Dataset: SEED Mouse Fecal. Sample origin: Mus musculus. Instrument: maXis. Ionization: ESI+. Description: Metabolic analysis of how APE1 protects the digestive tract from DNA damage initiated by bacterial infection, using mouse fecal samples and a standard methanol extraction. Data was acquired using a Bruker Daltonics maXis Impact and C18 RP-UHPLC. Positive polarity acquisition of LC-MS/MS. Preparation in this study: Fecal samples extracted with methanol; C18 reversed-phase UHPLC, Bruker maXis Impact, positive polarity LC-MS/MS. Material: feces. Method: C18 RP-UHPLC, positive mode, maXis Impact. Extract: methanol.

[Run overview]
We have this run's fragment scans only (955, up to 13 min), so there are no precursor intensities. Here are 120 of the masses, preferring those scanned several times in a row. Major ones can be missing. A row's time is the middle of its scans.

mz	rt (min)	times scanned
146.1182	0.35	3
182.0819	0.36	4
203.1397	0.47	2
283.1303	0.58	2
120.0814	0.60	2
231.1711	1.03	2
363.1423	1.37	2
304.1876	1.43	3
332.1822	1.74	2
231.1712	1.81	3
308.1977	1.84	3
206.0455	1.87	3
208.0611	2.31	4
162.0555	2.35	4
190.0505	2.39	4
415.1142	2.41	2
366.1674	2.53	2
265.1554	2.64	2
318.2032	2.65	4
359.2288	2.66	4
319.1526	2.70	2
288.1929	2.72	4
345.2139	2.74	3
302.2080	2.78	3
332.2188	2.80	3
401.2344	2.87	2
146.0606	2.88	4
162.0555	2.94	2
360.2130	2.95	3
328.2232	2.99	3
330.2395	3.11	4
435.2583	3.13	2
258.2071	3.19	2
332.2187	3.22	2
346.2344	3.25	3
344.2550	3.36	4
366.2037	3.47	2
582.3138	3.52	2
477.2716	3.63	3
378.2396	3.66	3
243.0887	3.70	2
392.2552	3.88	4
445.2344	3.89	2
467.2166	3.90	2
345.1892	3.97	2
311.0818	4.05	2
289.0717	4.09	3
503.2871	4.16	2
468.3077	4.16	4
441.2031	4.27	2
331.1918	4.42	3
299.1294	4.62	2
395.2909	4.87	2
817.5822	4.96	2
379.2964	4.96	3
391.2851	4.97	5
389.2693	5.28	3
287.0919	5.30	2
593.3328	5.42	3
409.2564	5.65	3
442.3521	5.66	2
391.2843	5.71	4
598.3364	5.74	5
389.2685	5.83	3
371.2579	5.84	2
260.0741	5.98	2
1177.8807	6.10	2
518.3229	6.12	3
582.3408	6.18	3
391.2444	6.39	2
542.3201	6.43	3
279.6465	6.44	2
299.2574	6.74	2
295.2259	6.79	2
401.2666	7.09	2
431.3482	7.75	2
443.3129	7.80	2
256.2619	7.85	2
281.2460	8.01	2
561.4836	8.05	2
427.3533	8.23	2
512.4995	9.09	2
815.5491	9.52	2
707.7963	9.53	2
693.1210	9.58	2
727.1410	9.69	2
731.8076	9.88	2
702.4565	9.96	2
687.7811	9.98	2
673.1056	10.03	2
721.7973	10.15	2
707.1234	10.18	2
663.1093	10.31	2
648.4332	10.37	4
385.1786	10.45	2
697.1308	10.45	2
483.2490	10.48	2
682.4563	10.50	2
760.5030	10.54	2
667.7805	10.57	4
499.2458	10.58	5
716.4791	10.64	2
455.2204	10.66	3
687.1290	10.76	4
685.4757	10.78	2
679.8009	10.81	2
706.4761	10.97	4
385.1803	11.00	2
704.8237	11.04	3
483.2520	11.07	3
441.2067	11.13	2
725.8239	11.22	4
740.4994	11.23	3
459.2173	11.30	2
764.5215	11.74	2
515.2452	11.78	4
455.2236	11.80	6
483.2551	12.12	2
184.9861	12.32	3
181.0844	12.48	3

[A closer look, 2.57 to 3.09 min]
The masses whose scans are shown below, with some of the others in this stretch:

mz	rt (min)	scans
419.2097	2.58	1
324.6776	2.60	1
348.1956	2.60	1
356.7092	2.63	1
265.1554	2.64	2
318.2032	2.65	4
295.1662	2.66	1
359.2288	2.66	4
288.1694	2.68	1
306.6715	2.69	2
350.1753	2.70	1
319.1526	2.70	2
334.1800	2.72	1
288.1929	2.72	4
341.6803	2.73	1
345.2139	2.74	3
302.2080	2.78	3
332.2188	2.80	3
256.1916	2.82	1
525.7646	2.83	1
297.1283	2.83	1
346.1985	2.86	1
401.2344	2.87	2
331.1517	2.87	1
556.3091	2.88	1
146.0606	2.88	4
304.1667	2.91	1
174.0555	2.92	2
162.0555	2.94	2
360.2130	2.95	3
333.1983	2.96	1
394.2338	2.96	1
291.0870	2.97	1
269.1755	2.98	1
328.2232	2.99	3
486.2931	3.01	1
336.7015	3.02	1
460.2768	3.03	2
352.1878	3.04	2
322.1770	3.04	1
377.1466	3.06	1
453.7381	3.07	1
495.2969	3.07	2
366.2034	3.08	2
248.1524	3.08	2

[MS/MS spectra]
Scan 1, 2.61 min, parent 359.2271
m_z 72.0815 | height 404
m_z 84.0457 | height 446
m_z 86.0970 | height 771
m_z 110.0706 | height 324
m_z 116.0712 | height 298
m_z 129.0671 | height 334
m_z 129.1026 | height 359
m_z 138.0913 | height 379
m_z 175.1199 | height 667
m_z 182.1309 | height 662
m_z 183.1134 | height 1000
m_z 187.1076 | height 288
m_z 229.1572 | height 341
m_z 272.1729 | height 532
Likely formula C16H30N4O5 ([M+H]+, ion C16H31N4O5+). (p = 0.85).
Chance of each structure for C16H30N4O5 [M+H]+:
Gln-Val-Leu, CC(C)CC(NC(=O)C(NC(=O)C(N)CCC(N)=O)C(C)C)C(=O)O: 28%
Gln-Val-Ile, CCC(C)C(NC(=O)C(NC(=O)C(N)CCC(N)=O)C(C)C)C(=O)O: 8%
none of these: 64%
Peak assignments:
229.1572 C11H21N2O3+
187.1076 C8H15N2O3+
183.1134 C9H15N2O2+
175.1199 C6H15N4O2+
138.0913 C8H12NO+
129.1026 C6H13N2O+
129.0671 C5H9N2O2+
116.0712 C5H10NO2+
110.0706 C5H8N3+
86.0970 C5H12N+
84.0457 C4H6NO+
72.0815 C4H10N+

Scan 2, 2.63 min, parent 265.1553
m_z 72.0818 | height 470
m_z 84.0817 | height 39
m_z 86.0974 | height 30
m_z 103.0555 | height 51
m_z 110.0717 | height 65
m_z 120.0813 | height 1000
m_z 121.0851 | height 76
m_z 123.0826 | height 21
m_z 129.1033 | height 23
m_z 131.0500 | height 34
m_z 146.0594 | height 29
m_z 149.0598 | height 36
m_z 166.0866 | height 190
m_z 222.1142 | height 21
Likely formula C14H20N2O3 ([M+H]+, ion C14H21N2O3+). (p = 0.98). Likely class: Carboxylic acids and derivatives.
Chance of each structure for C14H20N2O3 [M+H]+:
Valylphenylalanine, CC(C)C(N)C(=O)NC(Cc1ccccc1)C(=O)O: 10%
none of these: 90%
Peak assignments:
166.0866 C9H12NO2+ (C5H9NO lost)
120.0813 C8H10N+
103.0555 C8H7+
72.0818 C4H10N+

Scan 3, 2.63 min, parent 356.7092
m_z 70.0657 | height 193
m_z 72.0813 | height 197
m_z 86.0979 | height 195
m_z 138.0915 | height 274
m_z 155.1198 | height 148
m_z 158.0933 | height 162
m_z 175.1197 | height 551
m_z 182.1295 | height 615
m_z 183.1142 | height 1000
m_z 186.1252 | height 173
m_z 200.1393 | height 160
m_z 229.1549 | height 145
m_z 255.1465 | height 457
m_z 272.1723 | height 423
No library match. Formula: undetermined. Low-mass fragments fit 86.0979 C5H12N+, 72.0813 C4H10N+, 70.0657 C4H8N+. Possible markers: 86.0979 (leucine or isoleucine immonium), 70.0657 (proline immonium).

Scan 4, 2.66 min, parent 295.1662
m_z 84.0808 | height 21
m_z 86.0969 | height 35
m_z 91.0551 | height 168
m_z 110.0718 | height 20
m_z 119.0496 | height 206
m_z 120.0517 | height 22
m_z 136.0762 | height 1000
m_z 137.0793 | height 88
[M+H]+, C15H22N2O4, CC(C)CC(NC(=O)C(N)Cc1ccc(O)cc1)C(=O)O, H-Tyr-Leu-OH [level 2] The spectrum does not separate it from H-Tyr-Ile-OH (CCC(C)C(NC(=O)C(N)Cc1ccc(O)cc1)C(=O)O).
Peak assignments:
136.0762 C8H10NO+
119.0496 C8H7O+
91.0551 C7H7+
86.0969 C5H12N+

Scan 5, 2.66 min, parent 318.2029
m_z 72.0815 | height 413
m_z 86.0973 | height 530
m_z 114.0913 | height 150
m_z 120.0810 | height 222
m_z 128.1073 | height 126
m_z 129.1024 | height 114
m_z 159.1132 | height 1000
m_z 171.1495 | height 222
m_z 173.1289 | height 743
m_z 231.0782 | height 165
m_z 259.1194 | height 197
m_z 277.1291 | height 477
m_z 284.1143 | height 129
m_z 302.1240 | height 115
Likely formula C14H27N3O5 ([M+H]+, ion C14H28N3O5+). (p = 0.97). Likely class: Carboxylic acids and derivatives.
Chance of each structure for C14H27N3O5 [M+H]+:
Ser-Val-Leu, CC(C)CC(NC(=O)C(NC(=O)C(N)CO)C(C)C)C(=O)O: 8%
Ser-Val-Ile, CCC(C)C(NC(=O)C(NC(=O)C(N)CO)C(C)C)C(=O)O: 5%
Ser-Leu-Val, CC(C)CC(NC(=O)C(N)CO)C(=O)NC(C(=O)O)C(C)C: 3%
none of these: 84%
Peak assignments:
173.1289 C8H17N2O2+
171.1495 C9H19N2O+
159.1132 C7H15N2O2+
129.1024 C6H13N2O+
128.1073 C7H14NO+
120.0810 C8H10N+
114.0913 C6H12NO+
86.0973 C5H12N+
72.0815 C4H10N+

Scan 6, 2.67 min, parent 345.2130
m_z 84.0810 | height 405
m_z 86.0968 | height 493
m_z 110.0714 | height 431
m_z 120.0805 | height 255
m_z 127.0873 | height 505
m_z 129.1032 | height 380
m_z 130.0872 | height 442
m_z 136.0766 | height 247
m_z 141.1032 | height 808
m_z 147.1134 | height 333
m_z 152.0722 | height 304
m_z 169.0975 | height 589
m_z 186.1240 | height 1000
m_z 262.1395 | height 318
Likely formula C15H28N4O5 ([M+H]+, ion C15H29N4O5+). (p = 0.96).
Chance of each structure for C15H28N4O5 [M+H]+:
Asn-Val-Leu, CC(C)CC(NC(=O)C(NC(=O)C(N)CC(N)=O)C(C)C)C(=O)O: 19%
Asn-Val-Ile, CCC(C)C(NC(=O)C(NC(=O)C(N)CC(N)=O)C(C)C)C(=O)O: 5%
none of these: 76%
Peak assignments:
262.1395 C10H20N3O5+ (C5H9N lost)
186.1240 C8H16N3O2+
169.0975 C8H13N2O2+
152.0722 C8H10NO2+
147.1134 C6H15N2O2+
141.1032 C7H13N2O+
136.0766 C8H10NO+
130.0872 C6H12NO2+
129.1032 C6H13N2O+
127.0873 C6H11N2O+
120.0805 C8H10N+
110.0714 C5H8N3+
86.0968 C5H12N+
84.0810 C5H10N+

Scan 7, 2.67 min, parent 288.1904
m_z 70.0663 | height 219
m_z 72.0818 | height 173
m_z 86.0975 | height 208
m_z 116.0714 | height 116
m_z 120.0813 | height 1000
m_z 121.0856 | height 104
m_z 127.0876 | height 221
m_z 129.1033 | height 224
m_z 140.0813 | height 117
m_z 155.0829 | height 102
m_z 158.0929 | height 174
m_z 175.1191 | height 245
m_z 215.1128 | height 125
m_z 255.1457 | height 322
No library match. Tentative formulas, best first: C13H26N3O4+ 0.12. Low-mass fragments fit 116.0714 C5H10NO2+, 86.0975 C5H12N+, 72.0818 C4H10N+, 70.0663 C4H8N+. Possible markers: 86.0975 (leucine or isoleucine immonium), 70.0663 (proline immonium).

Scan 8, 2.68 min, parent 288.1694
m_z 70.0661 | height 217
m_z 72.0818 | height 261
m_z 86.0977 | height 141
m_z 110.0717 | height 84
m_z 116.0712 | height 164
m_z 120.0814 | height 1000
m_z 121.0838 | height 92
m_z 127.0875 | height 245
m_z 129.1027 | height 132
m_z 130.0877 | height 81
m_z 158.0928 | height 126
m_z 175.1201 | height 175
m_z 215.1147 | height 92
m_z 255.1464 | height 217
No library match. Formula: undetermined. Low-mass fragments fit 116.0712 C5H10NO2+, 86.0977 C5H12N+, 72.0818 C4H10N+, 70.0661 C4H8N+. Possible markers: 70.0661 (proline immonium).

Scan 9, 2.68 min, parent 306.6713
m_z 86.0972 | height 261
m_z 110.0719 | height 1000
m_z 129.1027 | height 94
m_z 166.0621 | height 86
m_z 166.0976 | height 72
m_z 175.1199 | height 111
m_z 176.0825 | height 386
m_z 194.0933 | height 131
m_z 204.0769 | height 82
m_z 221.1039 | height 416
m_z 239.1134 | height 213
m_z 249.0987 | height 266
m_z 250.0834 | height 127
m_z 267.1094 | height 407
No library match. Formula: undetermined. Low-mass fragments fit 86.0972 C5H12N+. Possible markers: 86.0972 (leucine or isoleucine immonium).

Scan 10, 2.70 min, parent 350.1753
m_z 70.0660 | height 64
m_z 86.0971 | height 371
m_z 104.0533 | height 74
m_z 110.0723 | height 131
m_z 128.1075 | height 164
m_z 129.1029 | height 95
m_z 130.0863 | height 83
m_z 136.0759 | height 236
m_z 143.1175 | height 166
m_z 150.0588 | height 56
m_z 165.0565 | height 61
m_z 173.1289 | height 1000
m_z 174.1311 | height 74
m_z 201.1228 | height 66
Likely formula C14H27N3O5S ([M+H]+, ion C14H28N3O5S+). (p = 0.97).
Chance of each structure for C14H27N3O5S [M+H]+:
Ser-Leu-Met, CSCCC(NC(=O)C(CC(C)C)NC(=O)C(N)CO)C(=O)O: 6%
Ser-Ile-Met, CCC(C)C(NC(=O)C(N)CO)C(=O)NC(CCSC)C(=O)O: 5%
none of these: 89%
Peak assignments:
201.1228 C9H17N2O3+
173.1289 C8H17N2O2+
165.0565 C9H9O3+
150.0588 C5H12NO2S+
143.1175 C7H15N2O+
136.0759 C8H10NO+
130.0863 C6H12NO2+
129.1029 C6H13N2O+
128.1075 C7H14NO+
110.0723 C5H8N3+
104.0533 C4H10NS+
86.0971 C5H12N+
70.0660 C4H8N+

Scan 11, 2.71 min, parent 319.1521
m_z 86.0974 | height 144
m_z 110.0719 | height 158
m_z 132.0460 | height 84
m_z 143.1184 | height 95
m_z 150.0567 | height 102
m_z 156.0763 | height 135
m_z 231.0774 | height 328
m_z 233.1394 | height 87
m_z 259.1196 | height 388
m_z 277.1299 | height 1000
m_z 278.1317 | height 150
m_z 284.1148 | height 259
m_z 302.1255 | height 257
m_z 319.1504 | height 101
Tentative composition C14H19N6O3+. A better scan would help confirm this. (p = 0.74).
Peak assignments:
319.1504 C14H19N6O3+ precursor
302.1255 C14H16N5O3+ (NH3 lost)
284.1148 C14H14N5O2+ (H2O + NH3 lost)
277.1299 C13H17N4O3+ (CH2N2 lost)
259.1196 C13H15N4O2+ (CH4N2O lost)
233.1394 C12H17N4O+ (C2H2N2O2 lost)
231.0774 C12H11N2O3+ (C2H8N4 lost)
156.0763 C6H10N3O2+
150.0567 C8H8NO2+
143.1184 C7H15N2O+
132.0460 C8H6NO+
110.0719 C5H8N3+
86.0974 C5H12N+

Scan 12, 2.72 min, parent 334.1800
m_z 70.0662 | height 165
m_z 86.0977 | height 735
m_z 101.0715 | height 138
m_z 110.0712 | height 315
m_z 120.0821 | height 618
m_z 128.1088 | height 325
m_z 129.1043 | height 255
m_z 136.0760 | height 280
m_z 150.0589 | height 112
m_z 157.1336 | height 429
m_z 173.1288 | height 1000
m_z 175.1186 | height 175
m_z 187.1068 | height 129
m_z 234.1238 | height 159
Likely formula C14H27N3O4S ([M+H]+, ion C14H28N3O4S+). (p = 0.95).
Peak assignments:
234.1238 C12H16N3O2+
187.1068 C8H15N2O3+
173.1288 C8H17N2O2+
157.1336 C8H17N2O+
150.0589 C5H12NO2S+
136.0760 C8H10NO+
129.1043 C6H13N2O+
128.1088 C7H14NO+
120.0821 C8H10N+
110.0712 C5H8N3+
101.0715 C4H9N2O+
86.0977 C5H12N+
70.0662 C4H8N+

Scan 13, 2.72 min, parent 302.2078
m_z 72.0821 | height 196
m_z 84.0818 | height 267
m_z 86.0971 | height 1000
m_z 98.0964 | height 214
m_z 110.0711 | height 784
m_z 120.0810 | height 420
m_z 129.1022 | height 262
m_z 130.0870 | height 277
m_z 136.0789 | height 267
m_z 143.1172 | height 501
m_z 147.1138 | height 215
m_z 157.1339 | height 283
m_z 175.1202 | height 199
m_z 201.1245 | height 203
Likely formula C14H27N3O4 ([M+H]+, ion C14H28N3O4+). A better scan would help confirm this. (p = 0.90).
Chance of each structure for C14H27N3O4 [M+H]+:
Ala-Leu-Val, CC(C)CC(NC(=O)C(C)N)C(=O)NC(C(=O)O)C(C)C: 10%
Ala-Ile-Val, CCC(C)C(NC(=O)C(C)N)C(=O)NC(C(=O)O)C(C)C: 9%
none of these: 81%
Peak assignments:
201.1245 C9H17N2O3+
157.1339 C8H17N2O+
147.1138 C6H15N2O2+
143.1172 C7H15N2O+
130.0870 C6H12NO2+
129.1022 C6H13N2O+
120.0810 C8H10N+
110.0711 C5H8N3+
98.0964 C6H12N+
86.0971 C5H12N+
84.0818 C5H10N+
72.0821 C4H10N+

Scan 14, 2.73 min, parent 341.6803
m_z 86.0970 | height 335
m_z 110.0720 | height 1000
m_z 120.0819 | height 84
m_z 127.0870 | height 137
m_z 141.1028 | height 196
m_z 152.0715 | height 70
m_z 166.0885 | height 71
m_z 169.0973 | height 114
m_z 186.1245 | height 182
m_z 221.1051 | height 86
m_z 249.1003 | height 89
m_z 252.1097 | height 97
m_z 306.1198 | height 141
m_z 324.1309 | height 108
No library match. Formula: undetermined. Low-mass fragments fit 86.0970 C5H12N+. Possible markers: 86.0970 (leucine or isoleucine immonium).

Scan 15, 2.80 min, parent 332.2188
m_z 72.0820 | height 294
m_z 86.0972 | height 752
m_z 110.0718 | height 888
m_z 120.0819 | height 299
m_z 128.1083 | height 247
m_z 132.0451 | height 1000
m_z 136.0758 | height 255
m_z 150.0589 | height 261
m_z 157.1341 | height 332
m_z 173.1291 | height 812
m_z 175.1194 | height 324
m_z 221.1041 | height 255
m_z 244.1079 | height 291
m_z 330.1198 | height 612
Likely formula C15H29N3O5 ([M+H]+, ion C15H30N3O5+). A better scan would help confirm this. (p = 0.89).
Chance of each structure for C15H29N3O5 [M+H]+:
Ser-Leu-Leu, CC(C)CC(NC(=O)C(CC(C)C)NC(=O)C(N)CO)C(=O)O: 6%
Ser-Leu-Ile, CCC(C)C(NC(=O)C(CC(C)C)NC(=O)C(N)CO)C(=O)O: 4%
Ser-Ile-Ile, CCC(C)C(NC(=O)C(NC(=O)C(N)CO)C(C)CC)C(=O)O: 4%
Ser-Ile-Leu, CCC(C)C(NC(=O)C(N)CO)C(=O)NC(CC(C)C)C(=O)O: 3%
none of these: 83%
Peak assignments:
173.1291 C8H17N2O2+
157.1341 C8H17N2O+
136.0758 C8H10NO+
132.0451 C8H6NO+
128.1083 C7H14NO+
120.0819 C8H10N+
110.0718 C5H8N3+
86.0972 C5H12N+
72.0820 C4H10N+

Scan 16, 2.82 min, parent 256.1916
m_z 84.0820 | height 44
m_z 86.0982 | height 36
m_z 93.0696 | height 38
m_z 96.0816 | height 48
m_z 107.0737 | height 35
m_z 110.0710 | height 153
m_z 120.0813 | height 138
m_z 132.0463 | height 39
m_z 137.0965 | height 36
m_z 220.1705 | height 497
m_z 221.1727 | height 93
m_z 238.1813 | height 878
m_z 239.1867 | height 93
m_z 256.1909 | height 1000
Likely formula C14H25NO3 ([M+H]+, ion C14H26NO3+). (p = 0.84).
Peak assignments:
256.1909 C14H26NO3+ precursor
238.1813 C14H24NO2+ (H2O lost)
220.1705 C14H22NO+ (2 H2O lost)
137.0965 C9H13O+
120.0813 C8H10N+
96.0816 C6H10N+
93.0696 C7H9+
86.0982 C5H12N+
84.0820 C5H10N+

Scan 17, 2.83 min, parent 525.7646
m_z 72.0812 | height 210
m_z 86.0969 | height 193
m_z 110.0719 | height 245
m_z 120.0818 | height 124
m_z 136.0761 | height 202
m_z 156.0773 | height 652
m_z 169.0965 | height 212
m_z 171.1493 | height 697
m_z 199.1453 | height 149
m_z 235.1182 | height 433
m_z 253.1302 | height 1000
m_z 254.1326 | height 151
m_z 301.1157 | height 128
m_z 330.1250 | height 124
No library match. Formula: undetermined. Low-mass fragments fit 86.0969 C5H12N+, 72.0812 C4H10N+. Possible markers: 86.0969 (leucine or isoleucine immonium).

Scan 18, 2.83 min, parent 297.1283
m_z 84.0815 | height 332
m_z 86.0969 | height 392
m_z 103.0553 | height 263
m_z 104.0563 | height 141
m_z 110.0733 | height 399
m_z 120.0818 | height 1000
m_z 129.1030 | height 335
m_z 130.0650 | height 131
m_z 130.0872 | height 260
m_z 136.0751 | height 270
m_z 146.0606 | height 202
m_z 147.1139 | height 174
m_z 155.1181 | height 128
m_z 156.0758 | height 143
Tentatively H-Met-Phe-OH, CSCCC(N)C(=O)NC(Cc1ccccc1)C(=O)O or a related isomer (C14H20N2O3S, [M+H]+). A better scan would help confirm this. (p = 0.67).
Chance of each structure for C14H20N2O3S [M+H]+:
H-Met-Phe-OH, CSCCC(N)C(=O)NC(Cc1ccccc1)C(=O)O: 43%
none of these: 57%
Peak assignments:
155.1181 C8H15N2O+
147.1139 C6H15N2O2+
146.0606 C9H8NO+
136.0751 C8H10NO+
130.0872 C6H12NO2+
130.0650 C9H8N+
129.1030 C6H13N2O+
120.0818 C8H10N+
103.0553 C8H7+
86.0969 C5H12N+
84.0815 C5H10N+

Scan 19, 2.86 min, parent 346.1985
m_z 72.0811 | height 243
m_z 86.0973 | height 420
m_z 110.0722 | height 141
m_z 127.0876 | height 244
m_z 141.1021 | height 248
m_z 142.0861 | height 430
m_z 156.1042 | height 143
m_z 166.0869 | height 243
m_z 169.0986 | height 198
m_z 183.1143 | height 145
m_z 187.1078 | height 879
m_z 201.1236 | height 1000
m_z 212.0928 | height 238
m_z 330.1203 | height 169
Likely formula C15H27N3O6 ([M+H]+, ion C15H28N3O6+). (p = 0.96).
Peak assignments:
212.0928 C10H14NO4+
201.1236 C9H17N2O3+
187.1078 C8H15N2O3+
183.1143 C9H15N2O2+
169.0986 C8H13N2O2+
166.0869 C9H12NO2+
156.1042 C8H14NO2+
142.0861 C7H12NO2+
141.1021 C7H13N2O+
127.0876 C6H11N2O+
110.0722 C5H8N3+
86.0973 C5H12N+
72.0811 C4H10N+

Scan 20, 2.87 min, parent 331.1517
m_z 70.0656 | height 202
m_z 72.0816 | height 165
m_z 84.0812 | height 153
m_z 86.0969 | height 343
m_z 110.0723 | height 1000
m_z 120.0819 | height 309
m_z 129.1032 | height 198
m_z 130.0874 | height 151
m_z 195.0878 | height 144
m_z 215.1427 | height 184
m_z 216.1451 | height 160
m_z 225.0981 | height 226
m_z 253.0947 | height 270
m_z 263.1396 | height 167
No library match. Formula: undetermined. Low-mass fragments fit 86.0969 C5H12N+, 84.0812 C5H10N+, 72.0816 C4H10N+, 70.0656 C4H8N+. Possible markers: 86.0969 (leucine or isoleucine immonium), 84.0812 (lysine or pipecolate immonium), 70.0656 (proline immonium).

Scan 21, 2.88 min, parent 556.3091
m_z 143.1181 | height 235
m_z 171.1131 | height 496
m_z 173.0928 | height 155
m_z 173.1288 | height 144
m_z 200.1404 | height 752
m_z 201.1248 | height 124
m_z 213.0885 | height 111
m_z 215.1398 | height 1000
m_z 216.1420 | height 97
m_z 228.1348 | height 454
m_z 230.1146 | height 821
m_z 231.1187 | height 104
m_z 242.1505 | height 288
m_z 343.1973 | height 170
Tentative composition C24H42N7O8+. (p = 0.54).
Peak assignments:
242.1505 C11H20N3O3+
228.1348 C10H18N3O3+
215.1398 C10H19N2O3+
201.1248 C9H17N2O3+
200.1404 C9H18N3O2+
173.1288 C8H17N2O2+
173.0928 C7H13N2O3+
171.1131 C8H15N2O2+
143.1181 C7H15N2O+

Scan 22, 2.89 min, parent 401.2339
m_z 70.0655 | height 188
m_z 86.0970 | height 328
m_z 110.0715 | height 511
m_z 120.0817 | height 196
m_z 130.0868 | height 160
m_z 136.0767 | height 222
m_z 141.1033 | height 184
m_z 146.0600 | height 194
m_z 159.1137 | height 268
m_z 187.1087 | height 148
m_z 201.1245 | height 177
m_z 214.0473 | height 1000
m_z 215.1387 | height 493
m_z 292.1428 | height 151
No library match. Formula: undetermined. Low-mass fragments fit 120.0817 C8H10N+, 86.0970 C5H12N+, 70.0655 C4H8N+. Possible markers: 120.0817 (phenylalanine immonium), 70.0655 (proline immonium).

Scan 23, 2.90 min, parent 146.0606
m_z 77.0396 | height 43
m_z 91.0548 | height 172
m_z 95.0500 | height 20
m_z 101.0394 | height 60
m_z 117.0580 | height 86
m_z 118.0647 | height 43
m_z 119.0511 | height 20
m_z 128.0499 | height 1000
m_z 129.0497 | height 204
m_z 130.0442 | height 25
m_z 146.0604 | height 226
Composition C9H8NO+; not identified further. (p = 1.00).
Peak assignments:
146.0604 C9H8NO+ precursor
128.0499 C9H6N+ (H2O lost)
118.0647 C8H8N+ (CO lost)
101.0394 C8H5+ (CH3NO lost)
91.0548 C7H7+ (C2HNO lost)
77.0396 C6H5+ (C3H3NO lost)

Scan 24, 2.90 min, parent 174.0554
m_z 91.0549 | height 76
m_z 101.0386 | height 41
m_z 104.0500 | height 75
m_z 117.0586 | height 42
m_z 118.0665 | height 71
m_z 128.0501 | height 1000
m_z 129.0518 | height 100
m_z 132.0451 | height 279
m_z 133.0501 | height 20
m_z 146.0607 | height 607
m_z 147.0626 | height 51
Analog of (2-oxo-2,3-dihydro-1H-indol-3-yl)acetic acid (O=C(O)CC1C(=O)Nc2ccccc21); mass difference -18.0106, -H2O. That gives C10H8NO2+. Likely change: water lost: an anhydro form, or an in-source dehydration ion of the same compound.
Peak assignments:
146.0607 C9H8NO+ (CO lost)
132.0451 C8H6NO+ (C2H2O lost)
128.0501 C9H6N+ (CH2O2 lost)
118.0665 C8H8N+ (C2O2 lost)
104.0500 C7H6N+ (C3H2O2 lost)
101.0386 C8H5+ (C2H3NO2 lost)
91.0549 C7H7+ (C3HNO2 lost)

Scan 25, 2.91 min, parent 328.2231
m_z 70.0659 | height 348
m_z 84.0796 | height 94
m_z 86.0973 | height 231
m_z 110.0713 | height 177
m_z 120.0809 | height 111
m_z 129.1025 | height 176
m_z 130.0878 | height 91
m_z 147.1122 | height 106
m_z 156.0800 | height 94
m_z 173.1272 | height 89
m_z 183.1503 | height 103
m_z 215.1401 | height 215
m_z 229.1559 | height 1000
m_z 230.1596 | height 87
Tentatively CCC(C)C(NC(=O)C1CCCN1C(=O)C(N)C(C)C)C(=O)O or a related isomer (C16H29N3O4, [M+H]+). (p = 0.52).
Chance of each structure for C16H29N3O4 [M+H]+:
CCC(C)C(NC(=O)C1CCCN1C(=O)C(N)C(C)C)C(=O)O: 32%
Diprotin B, CC(C)CC(NC(=O)C1CCCN1C(=O)C(N)C(C)C)C(=O)O: 21%
Ile-Pro-Val, CCC(C)C(N)C(=O)N1CCCC1C(=O)NC(C(=O)O)C(C)C: 4%
none of these: 43%
Peak assignments:
229.1559 C11H21N2O3+ (C5H9NO lost)
215.1401 C10H19N2O3+
183.1503 C10H19N2O+
173.1272 C8H17N2O2+
156.0800 C11H10N+
147.1122 C6H15N2O2+
130.0878 C6H12NO2+
129.1025 C6H13N2O+
120.0809 C8H10N+
110.0713 C5H8N3+
86.0973 C5H12N+
84.0796 C5H10N+
70.0659 C4H8N+

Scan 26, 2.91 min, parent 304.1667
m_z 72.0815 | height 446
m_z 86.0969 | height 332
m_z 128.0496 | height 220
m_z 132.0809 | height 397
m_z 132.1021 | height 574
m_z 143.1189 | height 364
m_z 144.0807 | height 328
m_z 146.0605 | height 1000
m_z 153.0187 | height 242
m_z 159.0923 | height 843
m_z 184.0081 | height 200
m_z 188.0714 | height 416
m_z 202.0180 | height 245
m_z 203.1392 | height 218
Tentatively Val-trp, CC(C)C(N)C(=O)NC(Cc1c[nH]c2ccccc12)C(=O)O or a related isomer (C16H21N3O3, [M+H]+). (p = 0.58).
Peak assignments:
188.0714 C11H10NO2+
159.0923 C10H11N2+
146.0605 C9H8NO+
144.0807 C10H10N+
143.1189 C7H15N2O+
132.1021 C6H14NO2+
132.0809 C9H10N+
128.0496 C9H6N+
86.0969 C5H12N+
72.0815 C4H10N+

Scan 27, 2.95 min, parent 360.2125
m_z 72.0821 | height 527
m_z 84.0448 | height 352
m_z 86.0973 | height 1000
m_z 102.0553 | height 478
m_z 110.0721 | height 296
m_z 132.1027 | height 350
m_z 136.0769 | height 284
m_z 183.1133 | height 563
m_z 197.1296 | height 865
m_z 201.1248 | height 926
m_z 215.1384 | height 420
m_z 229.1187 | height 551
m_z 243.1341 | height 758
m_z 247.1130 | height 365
Likely formula C16H29N3O6 ([M+H]+, ion C16H30N3O6+). (p = 0.97).
Chance of each structure for C16H29N3O6 [M+H]+:
Val-Glu-Leu, CC(C)CC(NC(=O)C(CCC(=O)O)NC(=O)C(N)C(C)C)C(=O)O: 11%
Glu-Leu-Val, CC(C)CC(NC(=O)C(N)CCC(=O)O)C(=O)NC(C(=O)O)C(C)C: 6%
Val-Glu-Ile, CCC(C)C(NC(=O)C(CCC(=O)O)NC(=O)C(N)C(C)C)C(=O)O: 6%
Glu-Val-Leu, CC(C)CC(NC(=O)C(NC(=O)C(N)CCC(=O)O)C(C)C)C(=O)O: 4%
Glu-Ile-Val, CCC(C)C(NC(=O)C(N)CCC(=O)O)C(=O)NC(C(=O)O)C(C)C: 3%
none of these: 70%
Peak assignments:
243.1341 C11H19N2O4+
229.1187 C10H17N2O4+
215.1384 C10H19N2O3+
201.1248 C9H17N2O3+
197.1296 C10H17N2O2+
183.1133 C9H15N2O2+
136.0769 C8H10NO+
132.1027 C6H14NO2+
110.0721 C5H8N3+
102.0553 C4H8NO2+
86.0973 C5H12N+
84.0448 C4H6NO+
72.0821 C4H10N+

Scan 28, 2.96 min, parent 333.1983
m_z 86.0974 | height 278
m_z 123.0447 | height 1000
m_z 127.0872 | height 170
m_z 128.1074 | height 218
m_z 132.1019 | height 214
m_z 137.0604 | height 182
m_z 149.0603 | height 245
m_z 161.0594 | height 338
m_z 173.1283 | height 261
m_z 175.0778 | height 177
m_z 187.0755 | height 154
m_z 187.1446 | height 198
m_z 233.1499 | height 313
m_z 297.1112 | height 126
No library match. Formula: undetermined. Low-mass fragments fit 86.0974 C5H12N+. Possible markers: 86.0974 (leucine or isoleucine immonium).

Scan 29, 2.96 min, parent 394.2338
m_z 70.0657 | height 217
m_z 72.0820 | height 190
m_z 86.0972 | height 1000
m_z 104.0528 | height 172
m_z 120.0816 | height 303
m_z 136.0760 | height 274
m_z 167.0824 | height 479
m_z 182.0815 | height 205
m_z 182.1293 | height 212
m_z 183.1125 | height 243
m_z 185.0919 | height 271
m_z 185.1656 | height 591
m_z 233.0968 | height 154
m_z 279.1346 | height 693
Tentative composition C20H32N3O5+. (p = 0.67).
Peak assignments:
279.1346 C14H19N2O4+
233.0968 C17H13O+
185.1656 C10H21N2O+
185.0919 C8H13N2O3+
183.1125 C9H15N2O2+
182.1293 C9H16N3O+
182.0815 C9H12NO3+
167.0824 C8H11N2O2+
136.0760 C8H10NO+
120.0816 C8H10N+
86.0972 C5H12N+
72.0820 C4H10N+
70.0657 C4H8N+

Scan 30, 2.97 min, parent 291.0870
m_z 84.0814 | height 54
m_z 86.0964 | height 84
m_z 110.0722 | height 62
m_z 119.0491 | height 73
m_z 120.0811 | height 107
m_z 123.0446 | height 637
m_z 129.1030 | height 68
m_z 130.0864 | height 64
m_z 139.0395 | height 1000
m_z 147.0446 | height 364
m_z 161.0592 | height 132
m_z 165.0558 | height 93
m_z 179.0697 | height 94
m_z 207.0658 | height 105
Tentative: epicatechin (C15H14O6, [M+H]+), Oc1cc(O)c2c(c1)OC(c1ccc(O)c(O)c1)C(O)C2, or a close isomer. Ambiguous: 3`,4,4`,5,7-Pentahydroxyflavan (Oc1cc(O)c2c(c1)OC(c1ccc(O)c(O)c1)CC2O) fits too.
Peak assignments:
207.0658 C11H11O4+ (C4H4O2 lost)
179.0697 C10H11O3+
165.0558 C9H9O3+
161.0592 C10H9O2+
147.0446 C9H7O2+
139.0395 C7H7O3+
123.0446 C7H7O2+
119.0491 C8H7O+

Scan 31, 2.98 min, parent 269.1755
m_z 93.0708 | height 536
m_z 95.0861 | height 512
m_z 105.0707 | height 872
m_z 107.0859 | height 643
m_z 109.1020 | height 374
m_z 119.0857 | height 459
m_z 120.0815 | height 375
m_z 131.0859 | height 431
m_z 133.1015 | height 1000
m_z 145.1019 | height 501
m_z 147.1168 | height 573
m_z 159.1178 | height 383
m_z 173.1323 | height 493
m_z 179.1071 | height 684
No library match. Formula: undetermined. Low-mass fragments fit 109.1020 C8H13+, 105.0707 C8H9+, 93.0708 C7H9+.

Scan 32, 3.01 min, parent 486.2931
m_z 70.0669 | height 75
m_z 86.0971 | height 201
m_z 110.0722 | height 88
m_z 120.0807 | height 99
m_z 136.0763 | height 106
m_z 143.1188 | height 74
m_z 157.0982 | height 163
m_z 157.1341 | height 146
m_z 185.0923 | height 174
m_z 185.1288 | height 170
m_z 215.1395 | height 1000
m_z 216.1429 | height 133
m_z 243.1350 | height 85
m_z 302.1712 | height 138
Likely formula C22H39N5O7 ([M+H]+, ion C22H40N5O7+). (p = 0.87). Likely class: Polypeptides.
Peak assignments:
243.1350 C11H19N2O4+
215.1395 C10H19N2O3+
185.1288 C9H17N2O2+
185.0923 C8H13N2O3+
157.1341 C8H17N2O+
157.0982 C7H13N2O2+
143.1188 C7H15N2O+
136.0763 C8H10NO+
120.0807 C8H10N+
110.0722 C5H8N3+
86.0971 C5H12N+
70.0669 C4H8N+

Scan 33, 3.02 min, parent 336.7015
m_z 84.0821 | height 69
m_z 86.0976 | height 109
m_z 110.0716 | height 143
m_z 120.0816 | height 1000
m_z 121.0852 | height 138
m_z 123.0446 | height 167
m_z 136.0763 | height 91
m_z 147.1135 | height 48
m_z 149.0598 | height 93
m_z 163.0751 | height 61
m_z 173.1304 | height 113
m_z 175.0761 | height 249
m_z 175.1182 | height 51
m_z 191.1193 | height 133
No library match. Formula: undetermined. Low-mass fragments fit 120.0816 C8H10N+, 86.0976 C5H12N+, 84.0821 C5H10N+. Possible markers: 120.0816 (phenylalanine immonium).

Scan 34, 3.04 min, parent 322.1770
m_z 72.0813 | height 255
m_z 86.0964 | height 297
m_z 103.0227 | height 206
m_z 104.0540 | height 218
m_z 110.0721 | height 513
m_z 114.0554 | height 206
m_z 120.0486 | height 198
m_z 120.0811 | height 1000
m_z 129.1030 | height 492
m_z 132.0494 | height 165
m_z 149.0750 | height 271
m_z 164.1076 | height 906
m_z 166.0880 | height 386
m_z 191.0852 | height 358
Tentative composition C16H24N3O4+. (p = 0.52).
Peak assignments:
191.0852 C15H11+
166.0880 C9H12NO2+
164.1076 C10H14NO+
129.1030 C6H13N2O+
120.0811 C8H10N+
114.0554 C5H8NO2+
110.0721 C5H8N3+
86.0964 C5H12N+
72.0813 C4H10N+

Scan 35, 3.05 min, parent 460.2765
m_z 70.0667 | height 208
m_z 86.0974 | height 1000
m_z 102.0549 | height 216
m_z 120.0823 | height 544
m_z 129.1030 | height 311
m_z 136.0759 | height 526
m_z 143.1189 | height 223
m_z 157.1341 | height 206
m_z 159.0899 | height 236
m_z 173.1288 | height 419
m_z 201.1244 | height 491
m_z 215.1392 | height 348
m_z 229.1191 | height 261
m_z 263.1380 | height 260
Likely formula C20H37N5O7 ([M+H]+, ion C20H38N5O7+). A better scan would help confirm this. (p = 0.89).
Peak assignments:
263.1380 C9H19N4O5+
229.1191 C10H17N2O4+
215.1392 C10H19N2O3+
201.1244 C9H17N2O3+
173.1288 C8H17N2O2+
157.1341 C8H17N2O+
143.1189 C7H15N2O+
136.0759 C8H10NO+
129.1030 C6H13N2O+
120.0823 C8H10N+
102.0549 C4H8NO2+
86.0974 C5H12N+
70.0667 C4H8N+

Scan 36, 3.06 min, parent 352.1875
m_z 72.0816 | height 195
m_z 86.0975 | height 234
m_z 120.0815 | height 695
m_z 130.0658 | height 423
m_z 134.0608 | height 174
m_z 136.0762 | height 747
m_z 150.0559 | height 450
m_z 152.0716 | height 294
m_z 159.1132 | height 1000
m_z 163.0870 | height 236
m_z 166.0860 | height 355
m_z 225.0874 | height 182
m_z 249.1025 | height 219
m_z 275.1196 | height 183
Likely formula C17H25N3O5 ([M+H]+, ion C17H26N3O5+). (p = 0.89).
Peak assignments:
249.1025 C16H13N2O+
225.0874 C10H13N2O4+
166.0860 C9H12NO2+
163.0870 C9H11N2O+
159.1132 C7H15N2O2+
152.0716 C8H10NO2+
150.0559 C8H8NO2+
136.0762 C8H10NO+
134.0608 C8H8NO+
130.0658 C9H8N+
120.0815 C8H10N+
86.0975 C5H12N+
72.0816 C4H10N+

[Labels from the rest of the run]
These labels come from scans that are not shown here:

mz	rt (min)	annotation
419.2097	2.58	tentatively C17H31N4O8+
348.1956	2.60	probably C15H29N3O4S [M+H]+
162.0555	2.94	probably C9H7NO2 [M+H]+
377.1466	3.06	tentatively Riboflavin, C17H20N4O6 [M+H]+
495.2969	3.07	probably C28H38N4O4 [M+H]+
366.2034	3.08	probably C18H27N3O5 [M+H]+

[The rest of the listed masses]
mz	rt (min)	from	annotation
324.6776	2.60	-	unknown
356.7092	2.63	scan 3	unknown
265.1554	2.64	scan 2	probably C14H20N2O3 [M+H]+
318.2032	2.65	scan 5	probably C14H27N3O5 [M+H]+
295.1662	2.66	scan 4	putatively H-Tyr-Leu-OH or an isomer, C15H22N2O4 [M+H]+
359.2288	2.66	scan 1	probably C16H30N4O5 [M+H]+
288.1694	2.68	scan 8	unknown
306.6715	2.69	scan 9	unknown
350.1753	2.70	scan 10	probably C14H27N3O5S [M+H]+
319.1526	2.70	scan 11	tentatively C14H19N6O3+
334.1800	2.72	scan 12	probably C14H27N3O4S [M+H]+
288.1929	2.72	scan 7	unknown
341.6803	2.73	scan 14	unknown
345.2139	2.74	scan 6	probably C15H28N4O5 [M+H]+
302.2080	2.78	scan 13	probably C14H27N3O4 [M+H]+
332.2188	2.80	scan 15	probably C15H29N3O5 [M+H]+
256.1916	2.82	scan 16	probably C14H25NO3 [M+H]+
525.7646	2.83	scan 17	unknown
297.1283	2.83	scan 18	tentatively H-Met-Phe-OH or an isomer, C14H20N2O3S [M+H]+
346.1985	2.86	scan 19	probably C15H27N3O6 [M+H]+
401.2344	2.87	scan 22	unknown
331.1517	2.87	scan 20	unknown
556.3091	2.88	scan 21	tentatively C24H42N7O8+
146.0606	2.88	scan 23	C9H8NO+
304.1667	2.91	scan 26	tentatively Val-trp or an isomer, C16H21N3O3 [M+H]+
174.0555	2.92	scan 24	C10H8NO2+
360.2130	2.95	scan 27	probably C16H29N3O6 [M+H]+
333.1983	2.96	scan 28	unknown
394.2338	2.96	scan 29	tentatively C20H32N3O5+
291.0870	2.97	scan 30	tentatively epicatechin or an isomer, C15H14O6 [M+H]+
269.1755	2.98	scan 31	unknown
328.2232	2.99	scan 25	tentatively CCC(C)C(NC(=O)C1CCCN1C(=O)C(N)C(C)C)C(=O)O or an isomer, C16H29N3O4 [M+H]+
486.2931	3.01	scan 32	probably C22H39N5O7 [M+H]+
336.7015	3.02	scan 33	unknown
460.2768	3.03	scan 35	probably C20H37N5O7 [M+H]+
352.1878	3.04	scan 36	probably C17H25N3O5 [M+H]+
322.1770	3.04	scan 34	tentatively C16H24N3O4+
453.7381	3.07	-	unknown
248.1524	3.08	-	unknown